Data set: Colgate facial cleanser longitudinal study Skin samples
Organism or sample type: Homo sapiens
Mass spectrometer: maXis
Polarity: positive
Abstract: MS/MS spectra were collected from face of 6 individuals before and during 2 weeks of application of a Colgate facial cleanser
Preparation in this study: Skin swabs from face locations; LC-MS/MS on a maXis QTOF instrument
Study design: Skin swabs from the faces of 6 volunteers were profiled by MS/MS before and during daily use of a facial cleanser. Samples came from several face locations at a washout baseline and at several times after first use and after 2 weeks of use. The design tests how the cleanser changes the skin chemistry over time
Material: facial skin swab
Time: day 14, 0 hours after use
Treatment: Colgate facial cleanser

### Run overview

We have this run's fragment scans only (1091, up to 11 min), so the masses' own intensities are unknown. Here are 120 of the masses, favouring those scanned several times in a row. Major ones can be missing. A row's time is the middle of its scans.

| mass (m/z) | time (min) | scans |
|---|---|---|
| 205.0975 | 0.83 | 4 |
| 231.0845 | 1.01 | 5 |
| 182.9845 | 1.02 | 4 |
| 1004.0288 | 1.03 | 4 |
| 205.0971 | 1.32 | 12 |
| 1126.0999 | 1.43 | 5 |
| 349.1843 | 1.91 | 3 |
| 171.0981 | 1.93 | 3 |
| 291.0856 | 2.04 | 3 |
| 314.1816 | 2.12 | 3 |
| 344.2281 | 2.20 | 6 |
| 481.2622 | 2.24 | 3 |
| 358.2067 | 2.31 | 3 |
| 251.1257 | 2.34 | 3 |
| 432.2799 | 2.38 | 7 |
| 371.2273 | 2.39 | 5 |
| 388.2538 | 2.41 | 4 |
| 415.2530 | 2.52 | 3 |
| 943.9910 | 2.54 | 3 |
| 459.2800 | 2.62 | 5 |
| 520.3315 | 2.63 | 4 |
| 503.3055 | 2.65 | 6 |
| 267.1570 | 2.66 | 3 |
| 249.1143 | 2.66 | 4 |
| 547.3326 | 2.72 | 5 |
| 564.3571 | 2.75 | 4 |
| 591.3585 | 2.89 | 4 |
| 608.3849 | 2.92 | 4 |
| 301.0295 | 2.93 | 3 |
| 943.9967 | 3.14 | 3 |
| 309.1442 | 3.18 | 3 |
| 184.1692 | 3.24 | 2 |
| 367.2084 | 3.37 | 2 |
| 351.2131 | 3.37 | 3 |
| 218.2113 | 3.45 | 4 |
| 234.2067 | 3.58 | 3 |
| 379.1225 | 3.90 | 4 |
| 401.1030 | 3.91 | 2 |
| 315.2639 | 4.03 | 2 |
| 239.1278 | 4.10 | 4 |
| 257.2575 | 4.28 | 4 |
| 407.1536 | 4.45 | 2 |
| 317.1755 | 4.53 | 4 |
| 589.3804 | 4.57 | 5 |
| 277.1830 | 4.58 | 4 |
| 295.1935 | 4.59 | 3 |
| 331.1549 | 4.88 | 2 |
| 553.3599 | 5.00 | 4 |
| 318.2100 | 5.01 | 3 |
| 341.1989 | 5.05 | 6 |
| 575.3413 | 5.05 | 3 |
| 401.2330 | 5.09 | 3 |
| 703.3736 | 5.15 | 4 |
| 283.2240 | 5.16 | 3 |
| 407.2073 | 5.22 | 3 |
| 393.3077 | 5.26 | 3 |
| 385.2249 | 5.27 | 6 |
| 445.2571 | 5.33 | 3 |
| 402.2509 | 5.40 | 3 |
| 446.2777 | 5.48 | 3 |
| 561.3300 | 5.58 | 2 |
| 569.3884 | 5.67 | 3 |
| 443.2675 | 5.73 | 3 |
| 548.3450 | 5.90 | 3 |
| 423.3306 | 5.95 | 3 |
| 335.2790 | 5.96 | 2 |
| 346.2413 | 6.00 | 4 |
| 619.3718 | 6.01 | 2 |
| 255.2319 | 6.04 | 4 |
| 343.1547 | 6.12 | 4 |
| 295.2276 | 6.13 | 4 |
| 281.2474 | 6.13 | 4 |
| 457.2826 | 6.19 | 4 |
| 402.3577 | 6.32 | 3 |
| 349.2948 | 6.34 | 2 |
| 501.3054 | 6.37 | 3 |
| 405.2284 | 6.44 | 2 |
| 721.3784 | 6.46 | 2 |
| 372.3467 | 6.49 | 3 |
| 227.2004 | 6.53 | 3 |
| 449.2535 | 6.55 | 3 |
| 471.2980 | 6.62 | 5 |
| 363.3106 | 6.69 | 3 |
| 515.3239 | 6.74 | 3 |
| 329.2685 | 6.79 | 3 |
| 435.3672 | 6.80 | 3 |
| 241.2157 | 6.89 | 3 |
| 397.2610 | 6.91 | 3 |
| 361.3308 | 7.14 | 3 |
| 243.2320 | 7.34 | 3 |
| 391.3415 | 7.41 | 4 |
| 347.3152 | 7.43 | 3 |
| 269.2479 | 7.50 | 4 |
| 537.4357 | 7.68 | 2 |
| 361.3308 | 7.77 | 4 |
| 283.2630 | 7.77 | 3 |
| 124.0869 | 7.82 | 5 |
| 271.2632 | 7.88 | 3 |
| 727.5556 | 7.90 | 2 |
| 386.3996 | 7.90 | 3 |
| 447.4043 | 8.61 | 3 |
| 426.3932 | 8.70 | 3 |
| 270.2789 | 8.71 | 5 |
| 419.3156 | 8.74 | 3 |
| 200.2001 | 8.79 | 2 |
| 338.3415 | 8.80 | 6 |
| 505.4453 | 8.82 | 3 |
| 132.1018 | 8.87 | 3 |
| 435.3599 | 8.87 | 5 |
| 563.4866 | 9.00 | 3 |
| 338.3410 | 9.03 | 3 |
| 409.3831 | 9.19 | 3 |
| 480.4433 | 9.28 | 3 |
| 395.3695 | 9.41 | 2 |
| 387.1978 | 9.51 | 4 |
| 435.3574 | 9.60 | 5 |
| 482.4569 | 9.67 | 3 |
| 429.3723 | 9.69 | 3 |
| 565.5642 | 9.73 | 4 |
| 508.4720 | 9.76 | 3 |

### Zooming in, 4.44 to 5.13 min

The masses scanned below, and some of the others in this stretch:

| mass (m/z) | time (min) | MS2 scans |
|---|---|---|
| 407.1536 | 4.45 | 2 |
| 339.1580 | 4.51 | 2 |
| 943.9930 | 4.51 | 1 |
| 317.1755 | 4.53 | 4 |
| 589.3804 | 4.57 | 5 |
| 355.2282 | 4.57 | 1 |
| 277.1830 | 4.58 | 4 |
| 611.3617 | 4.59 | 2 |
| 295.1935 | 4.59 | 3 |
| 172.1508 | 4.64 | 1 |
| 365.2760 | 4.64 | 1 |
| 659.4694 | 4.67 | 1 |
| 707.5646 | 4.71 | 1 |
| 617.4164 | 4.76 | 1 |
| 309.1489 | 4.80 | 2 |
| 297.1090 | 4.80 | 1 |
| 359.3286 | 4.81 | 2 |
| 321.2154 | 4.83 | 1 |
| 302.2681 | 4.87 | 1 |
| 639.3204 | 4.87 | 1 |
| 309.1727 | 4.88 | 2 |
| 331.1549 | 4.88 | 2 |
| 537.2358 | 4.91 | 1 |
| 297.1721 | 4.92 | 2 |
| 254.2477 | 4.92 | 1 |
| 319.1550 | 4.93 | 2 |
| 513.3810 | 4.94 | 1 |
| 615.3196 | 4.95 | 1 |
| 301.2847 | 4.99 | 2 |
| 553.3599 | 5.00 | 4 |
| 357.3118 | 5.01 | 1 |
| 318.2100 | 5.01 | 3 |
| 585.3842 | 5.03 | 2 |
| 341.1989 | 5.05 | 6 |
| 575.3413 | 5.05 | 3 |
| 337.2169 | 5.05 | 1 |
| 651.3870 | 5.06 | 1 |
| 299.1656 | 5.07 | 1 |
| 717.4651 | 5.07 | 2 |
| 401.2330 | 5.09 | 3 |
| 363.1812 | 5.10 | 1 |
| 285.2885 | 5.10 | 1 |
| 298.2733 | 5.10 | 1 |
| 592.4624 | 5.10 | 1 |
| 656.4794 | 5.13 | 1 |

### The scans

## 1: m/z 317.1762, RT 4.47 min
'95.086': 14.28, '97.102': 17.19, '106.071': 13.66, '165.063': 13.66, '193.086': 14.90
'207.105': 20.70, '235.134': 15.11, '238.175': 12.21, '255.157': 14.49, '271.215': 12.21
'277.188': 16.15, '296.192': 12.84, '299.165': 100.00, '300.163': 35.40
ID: Precursor loses H2O to 299.165. By mass alone: 97.102 C7H13+, 95.086 C7H11+.

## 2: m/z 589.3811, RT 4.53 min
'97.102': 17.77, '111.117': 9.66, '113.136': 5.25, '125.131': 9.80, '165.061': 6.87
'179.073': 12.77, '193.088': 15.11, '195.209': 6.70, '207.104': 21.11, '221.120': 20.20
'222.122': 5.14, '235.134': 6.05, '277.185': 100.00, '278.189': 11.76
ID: Composition C28H61O8S2+; not identified further.
Annotated peaks:
m/z 111.117 C8H15+
m/z 125.131 C9H17+
m/z 179.073 C7H15O3S+
m/z 193.088 C8H17O3S+
m/z 195.209 C14H27+
m/z 207.104 C9H19O3S+
m/z 221.120 C10H21O3S+
m/z 277.185 C14H29O3S+

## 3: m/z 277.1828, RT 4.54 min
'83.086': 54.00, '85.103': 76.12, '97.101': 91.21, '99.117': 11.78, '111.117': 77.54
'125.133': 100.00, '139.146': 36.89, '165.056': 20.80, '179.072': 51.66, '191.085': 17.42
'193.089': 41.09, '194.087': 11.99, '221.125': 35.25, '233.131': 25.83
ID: Ion C14H29O3S+, likely [M+H]+ of C14H28O3S; structure open. A better scan would help confirm this.
Annotated peaks:
m/z 83.086 C6H11+
m/z 97.101 C7H13+
m/z 99.117 C7H15+
m/z 111.117 C8H15+
m/z 125.133 C9H17+
m/z 179.072 C7H15O3S+ (C7H14 lost)
m/z 193.089 C8H17O3S+ (C6H12 lost)
Possible structures (probability):
sodium-tetradecyl-sulfate, CCCCC(CC)CCC(CC(C)C)OS(=O)(=O)O as [M+H-H2O]+, p=0.17
4,4-bis(2-methylpropyl)cyclohexane-1-sulfonic acid, CC(C)CC1(CC(C)C)CCC(S(=O)(=O)O)CC1 as [M+H]+, p=0.04
none of these, p=0.79

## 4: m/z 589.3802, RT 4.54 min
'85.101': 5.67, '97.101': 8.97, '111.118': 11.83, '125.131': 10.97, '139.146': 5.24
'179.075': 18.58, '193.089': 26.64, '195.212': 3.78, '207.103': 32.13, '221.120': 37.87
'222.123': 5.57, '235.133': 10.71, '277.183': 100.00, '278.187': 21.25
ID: Composition C28H61O8S2+; not identified further.
Annotated peaks:
m/z 85.101 C6H13+
m/z 97.101 C7H13+
m/z 111.118 C8H15+
m/z 125.131 C9H17+
m/z 179.075 C7H15O3S+
m/z 193.089 C8H17O3S+
m/z 207.103 C9H19O3S+
m/z 221.120 C10H21O3S+
m/z 235.133 C14H19O3+
m/z 277.183 C14H29O3S+

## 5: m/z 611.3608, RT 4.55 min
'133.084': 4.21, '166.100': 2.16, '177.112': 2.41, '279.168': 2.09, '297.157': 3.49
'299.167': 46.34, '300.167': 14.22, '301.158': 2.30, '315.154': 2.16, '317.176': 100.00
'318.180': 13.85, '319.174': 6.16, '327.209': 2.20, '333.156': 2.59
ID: Ion formula probably C28H60NaO8S2+.

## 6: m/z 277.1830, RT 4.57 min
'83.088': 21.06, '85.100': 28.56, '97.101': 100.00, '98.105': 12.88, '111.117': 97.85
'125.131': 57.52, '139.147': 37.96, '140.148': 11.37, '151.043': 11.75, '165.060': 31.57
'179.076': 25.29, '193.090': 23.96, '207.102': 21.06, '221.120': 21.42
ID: Composition C14H29O3S+; not identified further.
Annotated peaks:
m/z 85.100 C6H13+
m/z 97.101 C7H13+
m/z 111.117 C8H15+
m/z 125.131 C9H17+
m/z 139.147 C10H19+
m/z 151.043 C5H11O3S+
m/z 193.090 C8H17O3S+ (C6H12 lost)
m/z 221.120 C10H21O3S+ (C4H8 lost)

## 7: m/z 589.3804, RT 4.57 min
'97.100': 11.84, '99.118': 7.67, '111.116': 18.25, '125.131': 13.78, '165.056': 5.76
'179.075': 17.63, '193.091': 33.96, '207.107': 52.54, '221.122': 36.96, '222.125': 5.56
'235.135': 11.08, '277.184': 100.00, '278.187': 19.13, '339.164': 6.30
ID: Composition C28H61O8S2+; not identified further.
Annotated peaks:
m/z 97.100 C7H13+
m/z 99.118 C7H15+
m/z 111.116 C8H15+
m/z 125.131 C9H17+
m/z 165.056 C6H13O3S+
m/z 193.091 C8H17O3S+
m/z 221.122 C10H21O3S+
m/z 235.135 C11H23O3S+
m/z 277.184 C14H29O3S+

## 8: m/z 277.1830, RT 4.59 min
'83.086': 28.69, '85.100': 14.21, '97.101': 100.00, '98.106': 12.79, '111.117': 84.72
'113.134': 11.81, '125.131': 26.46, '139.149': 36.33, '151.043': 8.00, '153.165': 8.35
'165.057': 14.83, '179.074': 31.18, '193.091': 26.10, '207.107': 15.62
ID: Composition C14H29O3S+; not identified further.
Annotated peaks:
m/z 83.086 C6H11+
m/z 85.100 C6H13+
m/z 97.101 C7H13+
m/z 111.117 C8H15+
m/z 125.131 C9H17+
m/z 139.149 C10H19+
m/z 151.043 C5H11O3S+
m/z 153.165 C11H21+
m/z 165.057 C6H13O3S+
m/z 179.074 C7H15O3S+ (C7H14 lost)
m/z 193.091 C8H17O3S+ (C6H12 lost)

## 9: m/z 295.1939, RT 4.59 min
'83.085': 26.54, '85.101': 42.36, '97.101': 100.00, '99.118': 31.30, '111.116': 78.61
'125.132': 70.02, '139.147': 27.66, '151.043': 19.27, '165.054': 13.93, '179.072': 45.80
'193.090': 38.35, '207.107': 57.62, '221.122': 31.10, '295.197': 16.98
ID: Ion C14H31O4S+, likely [M+H]+ of C14H30O4S; structure open. A better scan would help confirm this.
Annotated peaks:
m/z 83.085 C6H11+
m/z 85.101 C6H13+
m/z 97.101 C7H13+
m/z 99.118 C7H15+
m/z 111.116 C8H15+
m/z 125.132 C9H17+
m/z 139.147 C10H19+
m/z 151.043 C5H11O3S+
m/z 179.072 C7H15O3S+
m/z 193.090 C8H17O3S+
Possible structures for C14H30O4S [M+H]+ (probability):
sodium-tetradecyl-sulfate, CCCCC(CC)CCC(CC(C)C)OS(=O)(=O)O, p=0.34
none of these, p=0.66

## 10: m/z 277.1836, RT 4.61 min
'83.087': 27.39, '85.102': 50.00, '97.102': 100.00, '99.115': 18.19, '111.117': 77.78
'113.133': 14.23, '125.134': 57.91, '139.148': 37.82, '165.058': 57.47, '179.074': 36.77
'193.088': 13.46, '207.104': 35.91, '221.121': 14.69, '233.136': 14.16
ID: Composition C14H29O3S+; not identified further.
Annotated peaks:
m/z 85.102 C6H13+
m/z 97.102 C7H13+
m/z 111.117 C8H15+
m/z 113.133 C8H17+
m/z 139.148 C10H19+
m/z 165.058 C6H13O3S+
m/z 179.074 C7H15O3S+ (C7H14 lost)
m/z 193.088 C8H17O3S+ (C6H12 lost)
m/z 207.104 C9H19O3S+ (C5H10 lost)
m/z 221.121 C10H21O3S+ (C4H8 lost)

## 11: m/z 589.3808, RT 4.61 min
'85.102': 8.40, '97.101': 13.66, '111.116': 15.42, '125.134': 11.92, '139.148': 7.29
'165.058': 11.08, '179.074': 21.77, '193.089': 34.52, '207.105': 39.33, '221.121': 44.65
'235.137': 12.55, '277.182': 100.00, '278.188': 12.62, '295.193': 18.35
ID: Appears at about the same time as scan 9, and together they fit one molecule, C14H30O4S, as [M+H]+ there and [2M+H]+ here. The ion is then C28H61O8S2+.
Annotated peaks:
m/z 85.102 C6H13+
m/z 97.101 C7H13+
m/z 111.116 C8H15+
m/z 139.148 C10H19+
m/z 165.058 C6H13O3S+
m/z 179.074 C7H15O3S+
m/z 193.089 C8H17O3S+
m/z 207.105 C9H19O3S+
m/z 221.121 C10H21O3S+
m/z 235.137 C11H23O3S+
m/z 277.182 C14H29O3S+
m/z 295.193 C14H31O4S+

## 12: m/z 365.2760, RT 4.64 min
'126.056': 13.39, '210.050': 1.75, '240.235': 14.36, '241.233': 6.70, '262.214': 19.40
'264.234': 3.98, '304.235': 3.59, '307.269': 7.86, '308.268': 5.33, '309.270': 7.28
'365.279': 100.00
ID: Likely Lauramidopropyl betaine, CCCCCCCCCCCC(=O)NCCC[N+](C)(C)CC(=O)[O-] or a close isomer (C19H38N2O3, [M+Na]+). Class: Carboxylic acids and derivatives.
Annotated peaks:
m/z 126.056 C6H8NO2+
m/z 262.214 C15H29NNaO+
m/z 307.269 C17H36N2NaO+ (C2H2O2 lost)
m/z 365.279 C19H38N2NaO3+ precursor

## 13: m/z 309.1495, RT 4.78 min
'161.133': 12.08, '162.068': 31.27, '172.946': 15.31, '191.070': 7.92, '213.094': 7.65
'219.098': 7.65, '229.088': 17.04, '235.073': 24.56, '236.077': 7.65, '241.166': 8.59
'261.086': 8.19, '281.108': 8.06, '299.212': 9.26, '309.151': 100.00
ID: Composition C20H21O3+; not identified further. A better scan would help confirm this.

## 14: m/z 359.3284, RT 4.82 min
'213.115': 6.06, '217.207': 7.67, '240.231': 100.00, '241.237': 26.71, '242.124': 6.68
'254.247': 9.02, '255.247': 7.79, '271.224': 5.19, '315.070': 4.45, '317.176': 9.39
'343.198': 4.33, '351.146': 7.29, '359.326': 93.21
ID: Ion formula probably C20H43N2O3+. A better scan would help confirm this.
Annotated peaks:
m/z 240.231 C15H30NO+
m/z 254.247 C16H32NO+
m/z 359.326 C20H43N2O3+ precursor

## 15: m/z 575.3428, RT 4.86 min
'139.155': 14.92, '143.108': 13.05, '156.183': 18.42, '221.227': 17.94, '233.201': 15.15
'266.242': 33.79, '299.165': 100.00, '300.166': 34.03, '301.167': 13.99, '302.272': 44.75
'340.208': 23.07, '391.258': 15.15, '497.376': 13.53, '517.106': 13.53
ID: By mass alone: 143.108 C8H15O2+.

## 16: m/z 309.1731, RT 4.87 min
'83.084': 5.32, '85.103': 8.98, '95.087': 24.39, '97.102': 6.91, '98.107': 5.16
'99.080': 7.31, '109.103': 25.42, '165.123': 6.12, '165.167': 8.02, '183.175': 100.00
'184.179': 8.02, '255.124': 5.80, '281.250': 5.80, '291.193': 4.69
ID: Ion C14H29O5S+, likely [M+H]+ of C14H28O5S; structure open. A better scan would help confirm this.
Annotated peaks:
m/z 95.087 C7H11+
m/z 97.102 C7H13+
m/z 99.080 C6H11O+
m/z 183.175 C12H23O+
m/z 255.124 C10H23O5S+ (C4H6 lost)
Possible structures for C14H28O5S [M+H]+ (probability):
2-dodecanoyloxyethanesulfonic acid, CCCCCCCCCCCC(=O)OCCS(=O)(=O)O, p=0.23
none of these, p=0.77

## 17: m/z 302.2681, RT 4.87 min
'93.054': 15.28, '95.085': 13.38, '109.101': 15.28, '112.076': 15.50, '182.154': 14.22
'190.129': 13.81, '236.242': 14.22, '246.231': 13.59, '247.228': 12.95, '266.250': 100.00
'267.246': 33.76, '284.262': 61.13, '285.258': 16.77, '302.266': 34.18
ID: Ion formula probably C17H36NO3+. A better scan would help confirm this.

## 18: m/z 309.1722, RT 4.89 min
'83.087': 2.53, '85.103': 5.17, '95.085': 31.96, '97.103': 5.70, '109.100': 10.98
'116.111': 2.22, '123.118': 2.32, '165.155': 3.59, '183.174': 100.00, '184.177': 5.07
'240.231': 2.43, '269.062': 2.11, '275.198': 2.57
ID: Ion C14H29O5S+, likely [M+H]+ of C14H28O5S; structure open.
Annotated peaks:
m/z 95.085 C7H11+
m/z 109.100 C8H13+
m/z 183.174 C12H23O+
Possible structures for C14H28O5S [M+H]+ (probability):
2-dodecanoyloxyethanesulfonic acid, CCCCCCCCCCCC(=O)OCCS(=O)(=O)O, p=0.43
none of these, p=0.57

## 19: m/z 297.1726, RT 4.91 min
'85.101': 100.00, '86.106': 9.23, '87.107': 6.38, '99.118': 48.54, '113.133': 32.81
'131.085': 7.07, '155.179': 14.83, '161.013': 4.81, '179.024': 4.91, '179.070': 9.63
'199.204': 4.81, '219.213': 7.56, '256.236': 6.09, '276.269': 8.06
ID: By mass alone: 155.179 C11H23+, 131.085 C10H11+, 113.133 C8H17+, 85.101 C6H13+.

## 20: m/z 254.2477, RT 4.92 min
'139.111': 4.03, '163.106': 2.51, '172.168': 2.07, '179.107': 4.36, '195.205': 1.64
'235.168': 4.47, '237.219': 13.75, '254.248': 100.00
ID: Ion formula probably C16H32NO+. A better scan would help confirm this.

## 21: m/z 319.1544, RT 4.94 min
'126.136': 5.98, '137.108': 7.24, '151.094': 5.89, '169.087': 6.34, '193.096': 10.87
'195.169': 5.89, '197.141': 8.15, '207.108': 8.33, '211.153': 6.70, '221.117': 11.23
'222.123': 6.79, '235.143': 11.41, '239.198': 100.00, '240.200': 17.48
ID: Precursor loses SO3 to 239.198. By mass alone: 137.108 C8H13N2+.

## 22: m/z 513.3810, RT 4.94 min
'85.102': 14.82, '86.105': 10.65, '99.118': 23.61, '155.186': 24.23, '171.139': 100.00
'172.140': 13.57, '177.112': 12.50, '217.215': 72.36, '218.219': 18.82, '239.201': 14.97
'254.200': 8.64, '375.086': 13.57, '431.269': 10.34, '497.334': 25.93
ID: By mass alone: 171.139 C10H19O2+, 99.118 C7H15+, 85.102 C6H13+.

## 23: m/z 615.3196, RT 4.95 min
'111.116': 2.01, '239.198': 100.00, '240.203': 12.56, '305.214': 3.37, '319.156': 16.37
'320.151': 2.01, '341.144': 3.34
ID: Ion formula probably C26H56NaO10S2+. Class: Organic sulfuric acids and derivatives.
Annotated peaks:
m/z 239.198 C13H28NaO2+
Possible structures for C13H28O5S [2M+Na]+ (probability):
13-hydroxytridecyl hydrogen sulfate, O=S(=O)(O)OCCCCCCCCCCCCCO, p=0.08
CCCCCCCCCCOCCCOS(=O)(=O)O (in silico), p=0.03
none of these, p=0.89

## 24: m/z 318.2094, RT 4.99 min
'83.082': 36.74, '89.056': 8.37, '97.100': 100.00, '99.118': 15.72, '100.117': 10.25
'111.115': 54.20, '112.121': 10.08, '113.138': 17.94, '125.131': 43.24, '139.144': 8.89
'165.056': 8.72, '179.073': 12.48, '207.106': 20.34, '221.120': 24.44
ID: Ion formula probably C16H32NO3S+. A better scan would help confirm this.
Annotated peaks:
m/z 97.100 C7H13+
m/z 99.118 C7H15+
m/z 179.073 C7H15O3S+
m/z 207.106 C9H19O3S+
m/z 221.120 C10H21O3S+ (C6H11N lost)

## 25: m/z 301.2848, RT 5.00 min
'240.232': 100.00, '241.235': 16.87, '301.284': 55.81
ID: Tentatively lauramidopropyl dimethylamine oxide, CCCCCCCCCCCC(=O)NCCC[N+](C)(C)[O-] or a related isomer (C17H36N2O2, [M+H]+).
Annotated peaks:
m/z 240.232 C15H30NO+ (C2H7NO lost)
m/z 301.284 C17H37N2O2+ precursor

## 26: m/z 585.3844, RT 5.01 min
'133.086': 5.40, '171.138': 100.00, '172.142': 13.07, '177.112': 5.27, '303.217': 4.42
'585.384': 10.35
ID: [M+H]+ of C28H56O12; best candidate, uncertain: CCCCCCCC(=O)OCCOCCOCCOCCOCCOCCOCCOCCOCCOCCO.
Annotated peaks:
m/z 133.086 C6H13O3+
m/z 171.138 C10H19O2+
m/z 177.112 C8H17O4+
m/z 303.217 C16H31O5+
m/z 585.384 C28H57O12+ precursor
Possible structures for C28H56O12 [M+H]+ (probability):
CCCCCCCC(=O)OCCOCCOCCOCCOCCOCCOCCOCCOCCOCCO, p=0.55
CCCCC(CC)C(=O)OCCOCCOCCOCCOCCOCCOCCOCCOCCOCCO, p=0.11
none of these, p=0.34

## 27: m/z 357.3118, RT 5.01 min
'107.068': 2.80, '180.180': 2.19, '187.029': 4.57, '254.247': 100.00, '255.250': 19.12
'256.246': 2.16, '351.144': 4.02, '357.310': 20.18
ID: Ion C20H41N2O3+, likely [M+H]+ of C20H40N2O3; structure open. A better scan would help confirm this.
Annotated peaks:
m/z 254.247 C16H32NO+
m/z 357.310 C20H41N2O3+ precursor

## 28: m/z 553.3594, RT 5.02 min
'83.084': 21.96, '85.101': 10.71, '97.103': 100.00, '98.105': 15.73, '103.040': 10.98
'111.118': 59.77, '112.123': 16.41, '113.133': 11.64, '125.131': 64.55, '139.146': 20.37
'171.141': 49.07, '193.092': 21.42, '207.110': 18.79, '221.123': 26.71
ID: By mass alone: 125.131 C9H17+, 113.133 C8H17+, 85.101 C6H13+, 83.084 C6H11+.

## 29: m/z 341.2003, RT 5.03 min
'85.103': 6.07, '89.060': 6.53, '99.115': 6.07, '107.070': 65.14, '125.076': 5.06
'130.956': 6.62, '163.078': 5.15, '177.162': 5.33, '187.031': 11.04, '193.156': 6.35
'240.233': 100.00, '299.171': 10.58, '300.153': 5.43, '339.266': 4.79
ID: Composition C15H33O6S+; not identified further. A better scan would help confirm this. Much of the strong signal is not assigned to this ion.

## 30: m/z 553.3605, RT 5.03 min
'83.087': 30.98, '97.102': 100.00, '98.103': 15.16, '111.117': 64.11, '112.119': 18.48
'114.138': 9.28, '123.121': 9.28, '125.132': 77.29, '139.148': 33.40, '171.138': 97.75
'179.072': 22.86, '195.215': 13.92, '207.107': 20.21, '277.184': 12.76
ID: By mass alone: 139.148 C10H19+, 125.132 C9H17+, 111.117 C8H15+, 97.102 C7H13+.

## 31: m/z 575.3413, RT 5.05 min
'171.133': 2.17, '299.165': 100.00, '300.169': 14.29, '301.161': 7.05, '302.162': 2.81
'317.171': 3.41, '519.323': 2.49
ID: Composition C29H51O11+; not identified further. A better scan would help confirm this.
Annotated peaks:
m/z 299.165 C19H23O3+

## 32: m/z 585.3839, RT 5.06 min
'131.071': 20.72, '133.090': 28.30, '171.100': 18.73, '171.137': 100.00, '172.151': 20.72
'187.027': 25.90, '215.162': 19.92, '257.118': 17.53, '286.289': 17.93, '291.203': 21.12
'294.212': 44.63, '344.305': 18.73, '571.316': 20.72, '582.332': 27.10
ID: Ion formula probably C28H57O12+. A better scan would help confirm this. Much of the strong signal is not assigned to this ion.

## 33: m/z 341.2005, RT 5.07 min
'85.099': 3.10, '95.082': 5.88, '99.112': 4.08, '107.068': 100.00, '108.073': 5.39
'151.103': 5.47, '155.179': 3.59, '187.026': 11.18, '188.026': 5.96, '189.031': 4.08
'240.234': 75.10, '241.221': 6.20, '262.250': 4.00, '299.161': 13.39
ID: Ion formula probably C15H33O6S+. A better scan would help confirm this. Much of the strong signal is not assigned to this ion.

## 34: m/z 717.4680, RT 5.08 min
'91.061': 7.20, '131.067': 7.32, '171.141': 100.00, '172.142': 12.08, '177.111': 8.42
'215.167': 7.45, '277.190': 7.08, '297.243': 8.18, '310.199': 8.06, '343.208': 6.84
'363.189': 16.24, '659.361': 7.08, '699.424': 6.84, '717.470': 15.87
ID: Ion formula probably C34H69O15+. A better scan would help confirm this. Much of the strong signal is not assigned to this ion.

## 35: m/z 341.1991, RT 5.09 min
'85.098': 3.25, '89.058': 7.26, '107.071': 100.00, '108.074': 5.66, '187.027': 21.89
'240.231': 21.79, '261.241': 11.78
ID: Tentatively 2-(2-undecoxyethoxy)ethyl hydrogen sulfate, CCCCCCCCCCCOCCOCCOS(=O)(=O)O or a related isomer (C15H32O6S, [M+H]+). Class: Organic sulfuric acids and derivatives.
Annotated peaks:
m/z 89.058 C4H9O2+
m/z 107.071 C4H11O3+
m/z 187.027 C4H11O6S+
m/z 261.241 C15H33O3+ (SO3 lost)

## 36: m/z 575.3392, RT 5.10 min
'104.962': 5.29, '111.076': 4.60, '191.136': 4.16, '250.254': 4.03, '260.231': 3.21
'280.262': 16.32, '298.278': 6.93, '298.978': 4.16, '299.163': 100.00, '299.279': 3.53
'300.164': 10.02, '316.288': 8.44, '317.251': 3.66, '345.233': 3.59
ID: Ion formula probably C29H51O11+. A better scan would help confirm this.
Annotated peaks:
m/z 299.163 C19H23O3+

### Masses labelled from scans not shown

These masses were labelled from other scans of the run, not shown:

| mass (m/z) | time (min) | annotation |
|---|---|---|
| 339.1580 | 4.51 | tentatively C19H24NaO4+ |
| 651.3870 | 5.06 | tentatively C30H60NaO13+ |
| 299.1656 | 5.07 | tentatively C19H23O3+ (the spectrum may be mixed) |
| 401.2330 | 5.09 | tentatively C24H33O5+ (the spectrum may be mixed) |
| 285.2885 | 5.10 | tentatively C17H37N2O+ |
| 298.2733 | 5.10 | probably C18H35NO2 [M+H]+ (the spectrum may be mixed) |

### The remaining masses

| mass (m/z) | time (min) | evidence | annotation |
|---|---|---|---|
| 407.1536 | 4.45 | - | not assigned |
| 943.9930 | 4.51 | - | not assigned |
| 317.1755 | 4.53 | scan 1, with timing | probably [M+Na]+ of the molecule that gives 295.1935 (C14H30O4S) |
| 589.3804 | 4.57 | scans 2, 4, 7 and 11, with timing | probably [2M+H]+ of the molecule that gives 295.1935 (C14H30O4S) |
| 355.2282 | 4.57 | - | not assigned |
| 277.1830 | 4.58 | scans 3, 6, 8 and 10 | probably C14H28O3S [M+H]+ |
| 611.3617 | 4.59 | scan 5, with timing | probably [2M+Na]+ of the molecule that gives 295.1935 (C14H30O4S) |
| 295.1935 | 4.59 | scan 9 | probably C14H30O4S [M+H]+ |
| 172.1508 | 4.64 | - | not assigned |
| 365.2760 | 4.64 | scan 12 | likely Lauramidopropyl betaine or an isomer, C19H38N2O3 [M+Na]+, usually a lab contaminant |
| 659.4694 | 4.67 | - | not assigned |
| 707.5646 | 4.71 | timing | probably [2M+Na]+ of the molecule that gives 365.2760 (likely Lauramidopropyl betaine or an isomer), usually a lab contaminant |
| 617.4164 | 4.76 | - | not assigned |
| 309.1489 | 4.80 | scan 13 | probably C20H21O3+ |
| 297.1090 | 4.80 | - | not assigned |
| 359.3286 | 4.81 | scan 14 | tentatively C20H43N2O3+ |
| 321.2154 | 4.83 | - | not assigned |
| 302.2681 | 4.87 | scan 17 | tentatively C17H36NO3+ |
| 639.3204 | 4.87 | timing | probably [2M+Na]+ of the molecule that gives 309.1727 (C14H28O5S) |
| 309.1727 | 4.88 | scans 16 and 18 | probably C14H28O5S [M+H]+ |
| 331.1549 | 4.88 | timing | probably [M+Na]+ of the molecule that gives 309.1727 (C14H28O5S) |
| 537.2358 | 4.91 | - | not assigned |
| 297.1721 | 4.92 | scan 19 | not assigned |
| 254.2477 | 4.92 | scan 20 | tentatively C16H32NO+ |
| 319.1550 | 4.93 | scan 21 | not assigned |
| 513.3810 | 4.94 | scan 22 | not assigned |
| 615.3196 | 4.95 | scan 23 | tentatively C26H56NaO10S2+ |
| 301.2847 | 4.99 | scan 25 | tentatively lauramidopropyl dimethylamine oxide or an isomer, C17H36N2O2 [M+H]+, usually a lab contaminant |
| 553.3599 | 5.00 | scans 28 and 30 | not assigned |
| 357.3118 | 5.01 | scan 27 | probably C20H40N2O3 [M+H]+ |
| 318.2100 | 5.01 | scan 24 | tentatively C16H32NO3S+ |
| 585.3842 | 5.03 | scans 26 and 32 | tentatively CCCCCCCC(=O)OCCOCCOCCOCCOCCOCCOCCOCCOCCOCCO, C28H56O12 [M+H]+, usually a lab contaminant |
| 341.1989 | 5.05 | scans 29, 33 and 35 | tentatively 2-(2-undecoxyethoxy)ethyl hydrogen sulfate or an isomer, C15H32O6S [M+H]+, usually a lab contaminant |
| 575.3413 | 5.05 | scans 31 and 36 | probably C29H51O11+ |
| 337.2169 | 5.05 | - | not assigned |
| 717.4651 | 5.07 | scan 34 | tentatively C34H69O15+ (the spectrum may be mixed) |
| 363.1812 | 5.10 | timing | probably [M+Na]+ of the molecule that gives 341.1989 (tentatively 2-(2-undecoxyethoxy)ethyl hydrogen sulfate or an isomer), usually a lab contaminant |
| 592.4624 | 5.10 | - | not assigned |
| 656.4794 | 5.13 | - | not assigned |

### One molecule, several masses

- At 4.59 min, 4 masses probably come from one molecule, C14H30O4S: 295.1935 [M+H]+, 317.1755 [M+Na]+, 589.3804 [2M+H]+ and 611.3617 [2M+Na]+.
- At 4.64 min, 2 masses probably come from one molecule, likely Lauramidopropyl betaine or an isomer (C19H38N2O3), usually a lab contaminant: 365.2760 [M+Na]+ and 707.5646 [2M+Na]+.
- At 4.88 min, 3 masses probably come from one molecule, C14H28O5S: 309.1727 [M+H]+, 331.1549 [M+Na]+ and 639.3204 [2M+Na]+.
- At 5.05 min, 2 masses probably come from one molecule, tentatively 2-(2-undecoxyethoxy)ethyl hydrogen sulfate or an isomer (C15H32O6S), usually a lab contaminant: 341.1989 [M+H]+ and 363.1812 [M+Na]+.